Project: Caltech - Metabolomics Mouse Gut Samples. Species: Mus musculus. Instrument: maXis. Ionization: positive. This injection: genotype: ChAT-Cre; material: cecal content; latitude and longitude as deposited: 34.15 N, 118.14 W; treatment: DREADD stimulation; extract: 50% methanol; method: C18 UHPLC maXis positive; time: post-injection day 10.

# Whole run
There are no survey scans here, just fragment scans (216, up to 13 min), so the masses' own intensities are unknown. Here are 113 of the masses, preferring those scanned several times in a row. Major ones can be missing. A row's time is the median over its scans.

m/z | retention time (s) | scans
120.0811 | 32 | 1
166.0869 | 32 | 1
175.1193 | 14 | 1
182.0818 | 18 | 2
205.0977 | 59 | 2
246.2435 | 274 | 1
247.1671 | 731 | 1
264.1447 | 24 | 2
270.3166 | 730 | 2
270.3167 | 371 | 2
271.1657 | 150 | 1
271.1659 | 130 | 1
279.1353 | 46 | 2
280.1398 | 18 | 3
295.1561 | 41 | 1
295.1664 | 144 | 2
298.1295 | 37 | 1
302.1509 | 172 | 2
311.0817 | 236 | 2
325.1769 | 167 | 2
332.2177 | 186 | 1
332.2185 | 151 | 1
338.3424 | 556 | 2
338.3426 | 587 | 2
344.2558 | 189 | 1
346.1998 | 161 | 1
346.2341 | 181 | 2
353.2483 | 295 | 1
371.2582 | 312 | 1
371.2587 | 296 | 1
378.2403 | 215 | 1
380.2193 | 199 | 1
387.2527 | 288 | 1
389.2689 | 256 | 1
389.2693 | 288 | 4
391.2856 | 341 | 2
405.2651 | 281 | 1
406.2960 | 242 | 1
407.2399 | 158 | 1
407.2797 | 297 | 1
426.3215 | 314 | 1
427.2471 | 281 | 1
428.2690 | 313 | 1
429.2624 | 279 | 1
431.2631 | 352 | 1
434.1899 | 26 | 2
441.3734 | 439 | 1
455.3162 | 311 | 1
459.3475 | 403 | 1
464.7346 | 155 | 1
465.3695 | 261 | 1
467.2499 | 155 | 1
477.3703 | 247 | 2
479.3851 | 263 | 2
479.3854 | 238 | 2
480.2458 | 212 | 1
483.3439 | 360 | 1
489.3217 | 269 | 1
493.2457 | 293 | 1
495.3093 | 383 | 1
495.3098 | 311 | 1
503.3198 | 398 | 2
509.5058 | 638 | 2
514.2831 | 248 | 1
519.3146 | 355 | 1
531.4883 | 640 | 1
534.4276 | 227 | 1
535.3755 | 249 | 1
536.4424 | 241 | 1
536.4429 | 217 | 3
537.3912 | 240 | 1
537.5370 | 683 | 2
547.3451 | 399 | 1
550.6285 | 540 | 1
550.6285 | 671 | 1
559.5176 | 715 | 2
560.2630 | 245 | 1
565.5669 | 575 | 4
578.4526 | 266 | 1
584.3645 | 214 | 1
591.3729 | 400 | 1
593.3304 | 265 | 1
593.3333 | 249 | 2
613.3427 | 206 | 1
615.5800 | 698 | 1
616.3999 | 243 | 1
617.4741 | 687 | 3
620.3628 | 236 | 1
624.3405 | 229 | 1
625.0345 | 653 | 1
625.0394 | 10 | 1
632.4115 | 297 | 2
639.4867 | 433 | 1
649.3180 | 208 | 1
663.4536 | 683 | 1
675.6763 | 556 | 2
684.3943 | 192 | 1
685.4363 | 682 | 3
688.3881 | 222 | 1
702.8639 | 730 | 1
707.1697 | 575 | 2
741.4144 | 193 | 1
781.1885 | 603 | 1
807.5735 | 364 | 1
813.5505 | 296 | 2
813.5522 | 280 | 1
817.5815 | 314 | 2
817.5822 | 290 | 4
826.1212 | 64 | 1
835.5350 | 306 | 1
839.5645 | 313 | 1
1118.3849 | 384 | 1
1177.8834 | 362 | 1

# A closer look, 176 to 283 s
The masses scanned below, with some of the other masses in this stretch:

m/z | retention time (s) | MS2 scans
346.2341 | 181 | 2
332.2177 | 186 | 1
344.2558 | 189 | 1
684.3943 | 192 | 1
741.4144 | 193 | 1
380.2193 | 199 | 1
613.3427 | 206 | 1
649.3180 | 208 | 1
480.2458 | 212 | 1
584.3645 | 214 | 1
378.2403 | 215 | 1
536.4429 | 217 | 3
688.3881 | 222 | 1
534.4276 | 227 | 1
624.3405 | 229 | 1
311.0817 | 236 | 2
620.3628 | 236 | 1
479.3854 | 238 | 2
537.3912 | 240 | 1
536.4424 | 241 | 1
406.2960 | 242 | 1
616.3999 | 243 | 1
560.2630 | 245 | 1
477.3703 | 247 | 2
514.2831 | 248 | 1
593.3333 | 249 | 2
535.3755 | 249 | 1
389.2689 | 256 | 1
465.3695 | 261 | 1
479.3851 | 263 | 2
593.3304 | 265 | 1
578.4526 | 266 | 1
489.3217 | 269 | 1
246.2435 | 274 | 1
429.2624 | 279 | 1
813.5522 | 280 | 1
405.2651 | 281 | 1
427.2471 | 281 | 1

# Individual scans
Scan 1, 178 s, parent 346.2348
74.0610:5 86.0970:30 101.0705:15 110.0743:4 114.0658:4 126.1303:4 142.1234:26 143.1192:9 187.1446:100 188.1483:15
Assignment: Ion C16H32N3O5+, likely [M+H]+ of C16H31N3O5; structure open. Estimated probability 0.98.
Peaks: m/z 187.1446 C9H19N2O2+; m/z 143.1192 C7H15N2O+; m/z 142.1234 C8H16NO+; m/z 101.0705 C4H9N2O+; m/z 86.0970 C5H12N+; m/z 74.0610 C3H8NO+
Possible structures for C16H31N3O5 [M+H]+ (probability): Thr-Ile-Leu, CCC(C)C(NC(=O)C(N)C(C)O)C(=O)NC(CC(C)C)C(=O)O: 10%; Thr-Ile-Ile, CCC(C)C(NC(=O)C(NC(=O)C(N)C(C)O)C(C)CC)C(=O)O: 8%; Thr-Leu-Ile, CCC(C)C(NC(=O)C(CC(C)C)NC(=O)C(N)C(C)O)C(=O)O: 5%; Thr-Leu-Leu, CC(C)CC(NC(=O)C(CC(C)C)NC(=O)C(N)C(C)O)C(=O)O: 4%; something else: 73%

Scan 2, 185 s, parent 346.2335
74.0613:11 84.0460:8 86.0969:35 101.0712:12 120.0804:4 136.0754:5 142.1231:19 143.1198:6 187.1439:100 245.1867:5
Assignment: Ion C16H32N3O5+, likely [M+H]+ of C16H31N3O5; structure open. Estimated probability 0.97. Class: Polypeptides.
Peaks: m/z 245.1867 C12H25N2O3+; m/z 187.1439 C9H19N2O2+; m/z 142.1231 C8H16NO+; m/z 136.0754 C8H10NO+; m/z 120.0804 C8H10N+; m/z 101.0712 C4H9N2O+; m/z 86.0969 C5H12N+; m/z 74.0613 C3H8NO+
Possible structures for C16H31N3O5 [M+H]+ (probability): Thr-Ile-Leu, CCC(C)C(NC(=O)C(N)C(C)O)C(=O)NC(CC(C)C)C(=O)O: 10%; Thr-Ile-Ile, CCC(C)C(NC(=O)C(NC(=O)C(N)C(C)O)C(C)CC)C(=O)O: 8%; Thr-Leu-Ile, CCC(C)C(NC(=O)C(CC(C)C)NC(=O)C(N)C(C)O)C(=O)O: 5%; Thr-Leu-Leu, CC(C)CC(NC(=O)C(CC(C)C)NC(=O)C(N)C(C)O)C(=O)O: 4%; something else: 73%

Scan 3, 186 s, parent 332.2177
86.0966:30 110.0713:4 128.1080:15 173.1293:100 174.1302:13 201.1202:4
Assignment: Ion C15H30N3O5+, likely [M+H]+ of C15H29N3O5; structure open. Estimated probability 0.97.
Peaks: m/z 173.1293 C8H17N2O2+; m/z 128.1080 C7H14NO+; m/z 110.0713 C5H8N3+; m/z 86.0966 C5H12N+
Possible structures for C15H29N3O5 [M+H]+ (probability): Ser-Ile-Ile, CCC(C)C(NC(=O)C(NC(=O)C(N)CO)C(C)CC)C(=O)O: 16%; Ser-Ile-Leu, CCC(C)C(NC(=O)C(N)CO)C(=O)NC(CC(C)C)C(=O)O: 10%; Ser-Leu-Leu, CC(C)CC(NC(=O)C(CC(C)C)NC(=O)C(N)CO)C(=O)O: 4%; Ser-Leu-Ile, CCC(C)C(NC(=O)C(CC(C)C)NC(=O)C(N)CO)C(=O)O: 4%; something else: 66%

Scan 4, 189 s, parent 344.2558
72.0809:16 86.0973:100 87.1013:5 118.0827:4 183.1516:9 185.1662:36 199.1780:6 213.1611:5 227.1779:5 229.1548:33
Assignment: [M+H]+ of C17H33N3O4; a weak lead is Leu-Val-Ile, CCC(C)C(NC(=O)C(NC(=O)C(N)CC(C)C)C(C)C)C(=O)O or something close to it. Estimated probability 0.51.
Peaks: m/z 229.1548 C11H21N2O3+; m/z 213.1611 C11H21N2O2+; m/z 185.1662 C10H21N2O+; m/z 86.0973 C5H12N+; m/z 72.0809 C4H10N+

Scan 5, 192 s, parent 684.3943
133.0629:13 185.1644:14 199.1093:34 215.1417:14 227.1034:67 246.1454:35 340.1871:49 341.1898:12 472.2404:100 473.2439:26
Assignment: Ion C31H54N7O10+, likely [M+H]+ of C31H53N7O10; structure open. Estimated probability 0.97.
Peaks: m/z 215.1417 C13H17N3+•; m/z 199.1093 C9H15N2O3+; m/z 133.0629 C7H7N3+•

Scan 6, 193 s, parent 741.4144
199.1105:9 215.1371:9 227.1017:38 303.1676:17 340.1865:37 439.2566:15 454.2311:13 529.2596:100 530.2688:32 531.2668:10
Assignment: Ion C33H57N8O11+, likely [M+H]+ of C33H56N8O11; structure open. Estimated probability 0.85.
Peaks: m/z 529.2596 C17H37N8O11+

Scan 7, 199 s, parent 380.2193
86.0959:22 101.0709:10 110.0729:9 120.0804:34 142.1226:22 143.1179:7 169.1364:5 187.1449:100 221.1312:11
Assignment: [M+H]+ of C19H29N3O5; a weak lead is Thr-Ile-Phe, CCC(C)C(NC(=O)C(N)C(C)O)C(=O)NC(Cc1ccccc1)C(=O)O or something close to it. Estimated probability 0.52.
Peaks: m/z 187.1449 C9H19N2O2+; m/z 143.1179 C7H15N2O+; m/z 142.1226 C8H16NO+; m/z 120.0804 C8H10N+; m/z 101.0709 C4H9N2O+; m/z 86.0959 C5H12N+
Possible structures for C19H29N3O5 [M+H]+ (probability): Thr-Ile-Phe, CCC(C)C(NC(=O)C(N)C(C)O)C(=O)NC(Cc1ccccc1)C(=O)O: 44%; Thr-Leu-Phe, CC(C)CC(NC(=O)C(N)C(C)O)C(=O)NC(Cc1ccccc1)C(=O)O: 7%; something else: 49%

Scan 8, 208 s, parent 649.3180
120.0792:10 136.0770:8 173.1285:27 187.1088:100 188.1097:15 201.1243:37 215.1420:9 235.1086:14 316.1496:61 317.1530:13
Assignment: Ion C30H45N6O10+, likely [M+H]+ of C30H44N6O10; structure open. Estimated probability 0.90. Class: Polypeptides.
Peaks: m/z 235.1086 C12H15N2O3+; m/z 201.1243 C9H17N2O3+; m/z 187.1088 C8H15N2O3+; m/z 173.1285 C8H17N2O2+; m/z 136.0770 C8H10NO+
Possible structures for C30H44N6O10 [M+H]+ (probability): CC(C)CC(NC(=O)C(N)CO)C(=O)NC(CC(=O)O)C(=O)NC(Cc1ccccc1)C(=O)N1CCCC1C(=O)NC(C)C(=O)O (in silico): 17%; something else: 83%

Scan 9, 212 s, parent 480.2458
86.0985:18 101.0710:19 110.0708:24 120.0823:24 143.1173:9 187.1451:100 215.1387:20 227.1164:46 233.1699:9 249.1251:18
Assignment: Fragments with one fitting formula: 110.0708 C5H8N3+, 101.0710 C4H9N2O+. No formula scored well. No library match.

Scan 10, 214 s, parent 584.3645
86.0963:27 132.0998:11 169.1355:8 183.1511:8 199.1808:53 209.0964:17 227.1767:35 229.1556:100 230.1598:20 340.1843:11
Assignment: Ion C28H50N5O8+, likely [M+H]+ of C28H49N5O8; structure open. Estimated probability 0.92.
Peaks: m/z 340.1843 C11H26N5O7+; m/z 229.1556 C11H21N2O3+; m/z 227.1767 C12H23N2O2+; m/z 209.0964 C15H13O+; m/z 199.1808 C11H23N2O+; m/z 86.0963 C5H12N+

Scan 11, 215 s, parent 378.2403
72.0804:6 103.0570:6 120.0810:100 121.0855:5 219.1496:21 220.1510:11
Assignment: Ion C20H32N3O4+, likely [M+H]+ of C20H31N3O4; structure open. Estimated probability 0.98.
Peaks: m/z 219.1496 C13H19N2O+; m/z 120.0810 C8H10N+; m/z 72.0804 C4H10N+
Possible structures for C20H31N3O4 [M+H]+ (probability): Phe-Val-Ile, CCC(C)C(NC(=O)C(NC(=O)C(N)Cc1ccccc1)C(C)C)C(=O)O: 5%; Phe-Leu-Val, CC(C)CC(NC(=O)C(N)Cc1ccccc1)C(=O)NC(C(=O)O)C(C)C: 5%; Phe-Ile-Val, CCC(C)C(NC(=O)C(N)Cc1ccccc1)C(=O)NC(C(=O)O)C(C)C: 4%; something else: 86%

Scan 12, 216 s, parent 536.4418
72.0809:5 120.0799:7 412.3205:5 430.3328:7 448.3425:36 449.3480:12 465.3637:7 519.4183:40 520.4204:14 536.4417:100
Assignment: Ion C31H58N3O4+, likely [M+H]+ of C31H57N3O4; structure open. Estimated probability 0.85.
Peaks: m/z 536.4417 C31H58N3O4+ (precursor); m/z 519.4183 C31H55N2O4+ loss of NH3; m/z 448.3425 C27H46NO4+ loss of C4H12N2; m/z 412.3205 C22H42N3O4+; m/z 72.0809 C4H10N+
Possible structures for C31H57N3O4 [M+H]+ (probability): CC(CCC(=O)NCCCNCCCCN)C1CCC2C3C(O)C(O)C4CC(O)CCC4(C)C3CCC12C (in silico): 13%; Spermidine-CA, CC(CCC(=O)NCCCNCCCCN)C1CCC2C3C(O)CC4CC(O)CCC4(C)C3CC(O)C12C (in silico): 3%; something else: 84%

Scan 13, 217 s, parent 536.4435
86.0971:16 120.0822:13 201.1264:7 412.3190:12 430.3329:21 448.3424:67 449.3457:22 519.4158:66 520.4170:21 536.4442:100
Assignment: Ion C31H58N3O4+, likely [M+H]+ of C31H57N3O4; structure open. Estimated probability 0.83.
Peaks: m/z 536.4442 C31H58N3O4+ (precursor); m/z 519.4158 C31H55N2O4+ loss of NH3; m/z 448.3424 C27H46NO4+ loss of C4H12N2; m/z 412.3190 C22H42N3O4+; m/z 201.1264 C12H15N3+•; m/z 86.0971 C5H12N+
Possible structures for C31H57N3O4 [M+H]+ (probability): CC(CCC(=O)NCCCNCCCCN)C1CCC2C3C(O)C(O)C4CC(O)CCC4(C)C3CCC12C (in silico): 13%; Spermidine-CA, CC(CCC(=O)NCCCNCCCCN)C1CCC2C3C(O)CC4CC(O)CCC4(C)C3CC(O)C12C (in silico): 3%; something else: 84%

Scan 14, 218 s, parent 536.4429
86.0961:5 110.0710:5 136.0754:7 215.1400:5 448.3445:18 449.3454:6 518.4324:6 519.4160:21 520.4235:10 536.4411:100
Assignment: Composition C31H58N3O4+; not identified further. Estimated probability 0.99.
Peaks: m/z 536.4411 C31H58N3O4+ (precursor); m/z 520.4235 C31H56N2O4+•; m/z 519.4160 C31H55N2O4+ loss of NH3; m/z 518.4324 C31H56N3O3+ loss of H2O; m/z 448.3445 C27H46NO4+ loss of C4H12N2; m/z 215.1400 C10H19N2O3+; m/z 136.0754 C8H10NO+; m/z 110.0710 C5H8N3+; m/z 86.0961 C5H12N+

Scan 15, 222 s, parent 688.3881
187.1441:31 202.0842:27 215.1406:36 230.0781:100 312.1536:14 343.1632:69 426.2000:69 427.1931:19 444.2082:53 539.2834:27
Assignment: Ion C30H54N7O11+, likely [M+H]+ of C30H53N7O11; structure open. Estimated probability 0.97.
Peaks: m/z 312.1536 C9H22N5O7+; m/z 215.1406 C10H19N2O3+; m/z 187.1441 C9H19N2O2+

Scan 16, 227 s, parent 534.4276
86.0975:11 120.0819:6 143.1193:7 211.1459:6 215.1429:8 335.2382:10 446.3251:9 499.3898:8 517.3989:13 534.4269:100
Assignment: Tentative composition C31H56N3O4+. Estimated probability 0.76.
Peaks: m/z 534.4269 C31H56N3O4+ (precursor); m/z 517.3989 C31H53N2O4+ loss of NH3; m/z 499.3898 C31H51N2O3+ loss of H2O + NH3; m/z 446.3251 C27H44NO4+ loss of C4H12N2; m/z 215.1429 C15H19O+; m/z 211.1459 C11H19N2O2+; m/z 143.1193 C7H15N2O+; m/z 120.0819 C8H10N+; m/z 86.0975 C5H12N+

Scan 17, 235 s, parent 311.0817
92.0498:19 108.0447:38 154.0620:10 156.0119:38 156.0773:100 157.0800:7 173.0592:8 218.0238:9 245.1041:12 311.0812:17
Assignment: Composition C12H15N4O4S+; not identified further. Estimated probability 1.00.
Peaks: m/z 311.0812 C12H15N4O4S+ (precursor); m/z 245.1041 C12H13N4O2+ loss of H2O2S; m/z 218.0238 C6H8N3O4S+ loss of C6H7N; m/z 156.0773 C6H10N3O2+; m/z 156.0119 C6H6NO2S+; m/z 154.0620 C6H8N3O2+; m/z 108.0447 C6H6NO+; m/z 92.0498 C6H6N+

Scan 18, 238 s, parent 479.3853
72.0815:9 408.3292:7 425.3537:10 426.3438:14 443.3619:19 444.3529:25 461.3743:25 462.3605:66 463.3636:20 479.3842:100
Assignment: Ion C28H51N2O4+, likely [M+H]+ of C28H50N2O4; structure open. Estimated probability 0.97.
Peaks: m/z 479.3842 C28H51N2O4+ (precursor); m/z 462.3605 C28H48NO4+ loss of NH3; m/z 461.3743 C28H49N2O3+ loss of H2O; m/z 443.3619 C28H47N2O2+ loss of 2 H2O; m/z 425.3537 C28H45N2O+ loss of 3 H2O; m/z 408.3292 C28H42NO+; m/z 72.0815 C4H10N+
Possible structures for C28H50N2O4 [M+H]+ (probability): CC(CCC(=O)NCCCCN)C1CCC2C3C(O)C(O)C4CC(O)CCC4(C)C3CCC12C (in silico): 18%; something else: 82%

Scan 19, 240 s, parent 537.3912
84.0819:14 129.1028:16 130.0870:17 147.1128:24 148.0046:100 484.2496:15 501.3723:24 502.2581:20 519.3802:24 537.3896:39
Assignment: Ion C30H53N2O6+, likely [M+H]+ of C30H52N2O6; structure open.

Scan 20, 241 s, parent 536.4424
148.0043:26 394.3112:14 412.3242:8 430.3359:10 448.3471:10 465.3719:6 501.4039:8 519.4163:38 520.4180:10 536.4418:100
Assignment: Ion C31H58N3O4+, likely [M+H]+ of C31H57N3O4; structure open. Estimated probability 0.95.
Peaks: m/z 536.4418 C31H58N3O4+ (precursor); m/z 519.4163 C31H55N2O4+ loss of NH3; m/z 501.4039 C31H53N2O3+ loss of H2O + NH3; m/z 465.3719 C27H49N2O4+ loss of C4H9N; m/z 394.3112 C24H42O4+•
Possible structures for C31H57N3O4 [M+H]+ (probability): CC(CCC(=O)NCCCNCCCCN)C1CCC2C3C(O)C(O)C4CC(O)CCC4(C)C3CCC12C (in silico): 11%; Spermidine-CA, CC(CCC(=O)NCCCNCCCCN)C1CCC2C3C(O)CC4CC(O)CCC4(C)C3CC(O)C12C (in silico): 3%; something else: 86%

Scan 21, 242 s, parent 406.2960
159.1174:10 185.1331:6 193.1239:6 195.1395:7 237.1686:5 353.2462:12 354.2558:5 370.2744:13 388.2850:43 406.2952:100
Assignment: Ion C24H40NO4+, likely [M+H]+ of C24H39NO4; structure open. Estimated probability 0.90. Class: Steroids and steroid derivatives.
Peaks: m/z 406.2952 C24H40NO4+ (precursor); m/z 388.2850 C24H38NO3+ loss of H2O; m/z 370.2744 C24H36NO2+ loss of 2 H2O; m/z 354.2558 C24H34O2+•; m/z 195.1395 C12H19O2+; m/z 193.1239 C12H17O2+; m/z 185.1331 C14H17+; m/z 159.1174 C12H15+
Possible structures (probability): CC(CCC(=O)O)C1CCC2C3NC(=O)CC4CC(O)CCC4(C)C3CCC12C as [M+H]+: 37%; CC(CCC(=O)O)C1CCC2C3C(=NO)CC4CC(O)CCC4(C)C3CCC12C as [M+H]+: 12%; CC(CCC(=O)O)C1CCC2C1(C)CCC1C3(C)CCC(O)CC3CC(=O)C12N as [M+H]+: 5%; CC(CCC(=O)O)C1CCC2C3C(O)CC4CC(N)(O)CCC4(C)C3CC(O)C12C as [M+H-H2O]+: 5%; CC(CCC(=O)O)C1(N)CCC2C3C(=O)CC4CC(O)CCC4(C)C3CCC21C as [M+H]+: 4%; something else: 37%

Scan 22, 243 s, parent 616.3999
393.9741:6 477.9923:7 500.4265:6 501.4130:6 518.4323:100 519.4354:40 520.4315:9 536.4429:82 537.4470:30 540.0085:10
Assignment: Ion C31H58N3O7S+, likely [M+H]+ of C31H57N3O7S; structure open. Estimated probability 0.80.
Peaks: m/z 536.4429 C31H58N3O4+ loss of SO3; m/z 518.4323 C31H56N3O3+ loss of H2O4S; m/z 501.4130 C28H57N2O3S+; m/z 500.4265 C28H58N3O2S+
Possible structures for C31H57N3O7S [M+H]+ (probability): CC(CCC(=O)NCCCCNCCCN)C1CCC2C3C(O)CC4CC(OS(=O)(=O)O)CCC4(C)C3CC(O)C12C (in silico): 11%; CC(CCC(=O)NCCCNCCCCN)C1CCC2C3C(O)CC4CC(OS(=O)(=O)O)CCC4(C)C3CC(O)C12C (in silico): 5%; CC(CCC(=O)NCCCCNCCCN)C1CCC2C3C(OS(=O)(=O)O)CC4CC(O)CCC4(C)C3CC(O)C12C (in silico): 5%; something else: 79%

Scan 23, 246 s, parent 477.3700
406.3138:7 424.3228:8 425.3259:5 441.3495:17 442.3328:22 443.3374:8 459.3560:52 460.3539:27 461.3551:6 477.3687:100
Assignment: Ion C28H49N2O4+, likely [M+H]+ of C28H48N2O4; structure open.

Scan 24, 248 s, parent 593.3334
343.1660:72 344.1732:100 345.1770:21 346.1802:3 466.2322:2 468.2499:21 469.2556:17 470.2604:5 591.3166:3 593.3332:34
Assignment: Ion C33H45N4O6+, likely [M+H]+ of C33H44N4O6; structure open. Estimated probability 0.88. Class: Tetrapyrroles and derivatives.
Peaks: m/z 593.3332 C33H45N4O6+ (precursor); m/z 468.2499 C26H34N3O5+; m/z 344.1732 C19H24N2O4+•; m/z 343.1660 C19H23N2O4+
Possible structures for C33H44N4O6 [M+H]+ (probability): CCC1=C(C)C(=O)NC1CC1=NC(=Cc2[nH]c(CC3NC(=O)C(CC)C3C)c(C)c2CCC(=O)O)C(CCC(=O)O)=C1C (in silico): 12%; CCC=C(C)C(Cc1[nH]c(C=C2N=C(CC3NC(=O)C(C)=C3CC)C(C)=C2CCC(=O)O)c(CCC(=O)O)c1C)NC=O: 4%; something else: 84%

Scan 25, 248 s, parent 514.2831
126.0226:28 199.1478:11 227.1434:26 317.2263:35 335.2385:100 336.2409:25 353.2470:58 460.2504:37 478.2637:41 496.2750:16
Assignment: Tentatively 7-oxo-taurodeoxycholate, CC(CCC(=O)NCCS(=O)(=O)O)C1CCC2C3C(=O)CC4CC(O)CCC4(C)C3CC(O)C12C (C26H43NO7S, [M+H]+). Estimated probability 0.70.
Peaks: m/z 496.2750 C26H42NO6S+ loss of H2O; m/z 478.2637 C26H40NO5S+ loss of 2 H2O; m/z 353.2470 C24H33O2+; m/z 335.2385 C24H31O+; m/z 317.2263 C24H29+; m/z 227.1434 C16H19O+; m/z 199.1478 C15H19+; m/z 126.0226 C2H8NO3S+
Possible structures for C26H43NO7S [M+H]+ (probability): 7-oxo-taurodeoxycholate, CC(CCC(=O)NCCS(=O)(=O)O)C1CCC2C3C(=O)CC4CC(O)CCC4(C)C3CC(O)C12C: 70%; something else: 30%

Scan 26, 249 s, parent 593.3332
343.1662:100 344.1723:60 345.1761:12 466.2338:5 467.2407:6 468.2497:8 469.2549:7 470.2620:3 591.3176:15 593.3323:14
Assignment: Ion C33H45N4O6+, likely [M+H]+ of C33H44N4O6; structure open. Estimated probability 0.88.
Peaks: m/z 593.3323 C33H45N4O6+ (precursor); m/z 468.2497 C26H34N3O5+; m/z 466.2338 C26H32N3O5+; m/z 343.1662 C19H23N2O4+
Possible structures for C33H44N4O6 [M+H]+ (probability): CCC1=C(C)C(=O)NC1CC1=NC(=Cc2[nH]c(CC3NC(=O)C(CC)C3C)c(C)c2CCC(=O)O)C(CCC(=O)O)=C1C (in silico): 12%; CCC=C(C)C(Cc1[nH]c(C=C2N=C(CC3NC(=O)C(C)=C3CC)C(C)=C2CCC(=O)O)c(CCC(=O)O)c1C)NC=O: 4%; something else: 84%

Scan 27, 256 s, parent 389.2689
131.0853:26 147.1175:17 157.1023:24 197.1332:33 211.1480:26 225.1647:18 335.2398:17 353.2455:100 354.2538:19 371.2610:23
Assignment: Composition C24H37O4+; not identified further.

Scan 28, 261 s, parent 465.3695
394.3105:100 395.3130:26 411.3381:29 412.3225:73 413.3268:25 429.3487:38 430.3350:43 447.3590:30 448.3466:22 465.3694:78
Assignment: [M+H]+ of C27H48N2O4: 1,3-diaminopropane-CA, CC(CCC(=O)NCCCN)C1CCC2C3C(O)CC4CC(O)CCC4(C)C3CC(O)C12C, or an isomer much like it. Estimated probability 0.93.
Peaks: m/z 465.3694 C27H49N2O4+ (precursor); m/z 447.3590 C27H47N2O3+ loss of H2O; m/z 430.3350 C27H44NO3+ loss of H2O + NH3; m/z 429.3487 C27H45N2O2+ loss of 2 H2O; m/z 412.3225 C27H42NO2+ loss of 2 H2O + NH3; m/z 411.3381 C27H43N2O+ loss of 3 H2O; m/z 394.3105 C27H40NO+
Possible structures for C27H48N2O4 [M+H]+ (probability): 1,3-diaminopropane-CA, CC(CCC(=O)NCCCN)C1CCC2C3C(O)CC4CC(O)CCC4(C)C3CC(O)C12C: 36%; CC(CCC(=O)NCCCN)C1CCC2C3C(O)C(O)C4CC(O)CCC4(C)C3CCC12C (in silico): 3%; something else: 61%

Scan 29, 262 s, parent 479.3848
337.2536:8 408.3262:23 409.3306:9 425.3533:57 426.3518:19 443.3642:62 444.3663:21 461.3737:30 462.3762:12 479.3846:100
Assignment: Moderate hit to Putrescine-CA, C(C)(CCC(=O)NCCCCN)C1CCC2C3C(O)CC4CC(O)CCC4(C)C3CC(O)C12C; C28H50N2O4 as [M+H]+. The formula is firmer than the structure.
Peaks: m/z 479.3846 C28H51N2O4+ (precursor); m/z 461.3737 C28H49N2O3+ loss of H2O; m/z 443.3642 C28H47N2O2+ loss of 2 H2O; m/z 425.3533 C28H45N2O+ loss of 3 H2O; m/z 408.3262 C28H42NO+

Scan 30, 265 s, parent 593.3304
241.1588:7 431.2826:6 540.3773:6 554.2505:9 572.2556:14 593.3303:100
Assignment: Tentative composition C30H50NaO10+. This ion alone may not settle the call.

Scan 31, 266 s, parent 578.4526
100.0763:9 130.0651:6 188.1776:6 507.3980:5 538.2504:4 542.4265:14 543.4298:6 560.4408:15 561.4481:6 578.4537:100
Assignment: Ion C33H60N3O5+, likely [M+H]+ of C33H59N3O5; structure open. Estimated probability 0.91. Class: Steroids and steroid derivatives. This scan alone may not settle the call.
Peaks: m/z 578.4537 C33H60N3O5+ (precursor); m/z 560.4408 C33H58N3O4+ loss of H2O; m/z 507.3980 C33H51N2O2+; m/z 130.0651 C9H8N+; m/z 100.0763 C5H10NO+
Possible structures for C33H59N3O5 [M+H]+ (probability): CC(=O)NCCCCNCCCNC(=O)CCC(C)C1CCC2C3C(O)C(O)C4CC(O)CCC4(C)C3CCC12C: 17%; N-acetyl-spermidine-CA, CC(=O)NCCCCNCCCNC(=O)CCC(C)C1CCC2C3C(O)CC4CC(O)CCC4(C)C3CC(O)C12C: 17%; CC(=O)NCCCNCCCCNC(=O)CCC(C)C1CCC2C3C(O)CC4CC(O)CCC4(C)C3CC(O)C12C (in silico): 12%; something else: 54%

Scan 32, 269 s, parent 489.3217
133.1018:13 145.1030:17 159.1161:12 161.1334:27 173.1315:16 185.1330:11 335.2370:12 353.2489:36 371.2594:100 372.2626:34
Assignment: Ion C29H45O6+, likely [M+H]+ of C29H44O6; structure open. This scan alone may not settle the call. Estimated probability 0.75.
Peaks: m/z 371.2594 C24H35O3+; m/z 353.2489 C24H33O2+; m/z 185.1330 C14H17+; m/z 161.1334 C12H17+; m/z 133.1018 C10H13+
Possible structures for C29H44O6 [M+H]+ (probability): CC1(C)CCC2(C(=O)O)CCC3=C(CCC4C3(C)CCC3C4(C)CC(O)C(O)C3(C)C(=O)O)C2C1: 26%; something else: 74%

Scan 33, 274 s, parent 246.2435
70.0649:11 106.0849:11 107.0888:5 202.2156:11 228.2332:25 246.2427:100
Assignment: Composition C14H32NO2+; not identified further. This scan alone may not settle the call. Estimated probability 0.97.
Peaks: m/z 246.2427 C14H32NO2+ (precursor); m/z 228.2332 C14H30NO+ loss of H2O; m/z 70.0649 C4H8N+

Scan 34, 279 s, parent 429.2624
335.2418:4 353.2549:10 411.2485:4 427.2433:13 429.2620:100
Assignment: Tentative composition C24H38NaO5+. This scan alone may not settle the call.

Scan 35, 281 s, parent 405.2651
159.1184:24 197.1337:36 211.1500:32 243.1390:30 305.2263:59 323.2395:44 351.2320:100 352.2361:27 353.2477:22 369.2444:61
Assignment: C24H36O5, seen as [M+H]+. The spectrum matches 3a-7,12-diketo-cholanic-acid, CC(CCC(=O)O)C1CCC2C3C(=O)CC4CC(O)CCC4(C)C3CC(=O)C12C (MSI level 2).
Peaks: m/z 369.2444 C24H33O3+ loss of 2 H2O; m/z 351.2320 C24H31O2+ loss of 3 H2O; m/z 323.2395 C23H31O+; m/z 305.2263 C23H29+; m/z 243.1390 C16H19O2+; m/z 211.1500 C16H19+; m/z 197.1337 C15H17+; m/z 159.1184 C12H15+

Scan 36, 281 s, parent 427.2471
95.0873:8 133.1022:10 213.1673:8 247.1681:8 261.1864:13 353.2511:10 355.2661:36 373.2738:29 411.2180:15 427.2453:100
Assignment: Appears at about the same time as scan 35, and together they fit one molecule, C24H36O5, as [M+H]+ there and [M+Na]+ here. Likely 3a-7,12-diketo-cholanic-acid, CC(CCC(=O)O)C1CCC2C3C(=O)CC4CC(O)CCC4(C)C3CC(=O)C12C or a close isomer (C24H36O5, [M+Na]+). Estimated probability 0.78. Class: Steroids and steroid derivatives. This ion alone may not settle the call.
Peaks: m/z 427.2453 C24H36NaO5+ (precursor); m/z 411.2180 C23H32NaO5+ loss of CH4; m/z 261.1864 C17H25O2+; m/z 247.1681 C14H24NaO2+; m/z 133.1022 C10H13+

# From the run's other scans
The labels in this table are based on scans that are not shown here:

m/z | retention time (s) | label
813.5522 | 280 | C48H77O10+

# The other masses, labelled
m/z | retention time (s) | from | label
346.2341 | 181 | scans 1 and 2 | probably C16H31N3O5 [M+H]+
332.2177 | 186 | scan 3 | probably C15H29N3O5 [M+H]+
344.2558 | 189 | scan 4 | tentatively Leu-Val-Ile or an isomer, C17H33N3O4 [M+H]+
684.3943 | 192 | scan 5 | probably C31H53N7O10 [M+H]+
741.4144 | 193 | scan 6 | probably C33H56N8O11 [M+H]+
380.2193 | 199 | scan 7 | tentatively Thr-Ile-Phe or an isomer, C19H29N3O5 [M+H]+
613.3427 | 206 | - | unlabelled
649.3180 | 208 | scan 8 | probably C30H44N6O10 [M+H]+
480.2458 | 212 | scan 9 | unlabelled
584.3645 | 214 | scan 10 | probably C28H49N5O8 [M+H]+
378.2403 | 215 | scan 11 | probably C20H31N3O4 [M+H]+
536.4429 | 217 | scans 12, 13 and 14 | probably C31H57N3O4 [M+H]+
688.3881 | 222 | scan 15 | probably C30H53N7O11 [M+H]+
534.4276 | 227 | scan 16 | tentatively C31H56N3O4+
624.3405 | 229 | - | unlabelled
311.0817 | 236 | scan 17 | C12H15N4O4S+
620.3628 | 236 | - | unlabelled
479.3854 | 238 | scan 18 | probably C28H50N2O4 [M+H]+
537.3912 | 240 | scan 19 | probably C30H52N2O6 [M+H]+
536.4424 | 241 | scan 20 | probably C31H57N3O4 [M+H]+
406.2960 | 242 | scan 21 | probably C24H39NO4 [M+H]+
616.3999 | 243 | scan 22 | probably C31H57N3O7S [M+H]+
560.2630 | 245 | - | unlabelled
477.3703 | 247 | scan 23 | probably C28H48N2O4 [M+H]+
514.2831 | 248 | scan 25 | tentatively 7-oxo-taurodeoxycholate, C26H43NO7S [M+H]+
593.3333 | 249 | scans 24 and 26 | probably C33H44N4O6 [M+H]+
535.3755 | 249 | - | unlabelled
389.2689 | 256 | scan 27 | probably C24H37O4+
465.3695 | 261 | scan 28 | 1,3-diaminopropane-CA or an isomer, C27H48N2O4 [M+H]+
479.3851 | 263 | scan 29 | tentatively Putrescine-CA or an isomer, C28H50N2O4 [M+H]+
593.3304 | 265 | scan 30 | tentatively C30H50NaO10+
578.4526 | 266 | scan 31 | probably C33H59N3O5 [M+H]+
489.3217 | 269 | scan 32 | probably C29H44O6 [M+H]+
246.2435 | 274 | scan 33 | probably C14H32NO2+
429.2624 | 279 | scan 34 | tentatively C24H38NaO5+
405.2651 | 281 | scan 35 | putatively 3a-7,12-diketo-cholanic-acid, C24H36O5 [M+H]+
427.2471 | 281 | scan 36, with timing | probably [M+Na]+ of the molecule that gives 405.2651 (putatively 3a-7,12-diketo-cholanic-acid)

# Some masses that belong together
- At 281 s, 2 masses probably come from one molecule, putatively 3a-7,12-diketo-cholanic-acid (C24H36O5): 405.2651 [M+H]+ and 427.2471 [M+Na]+.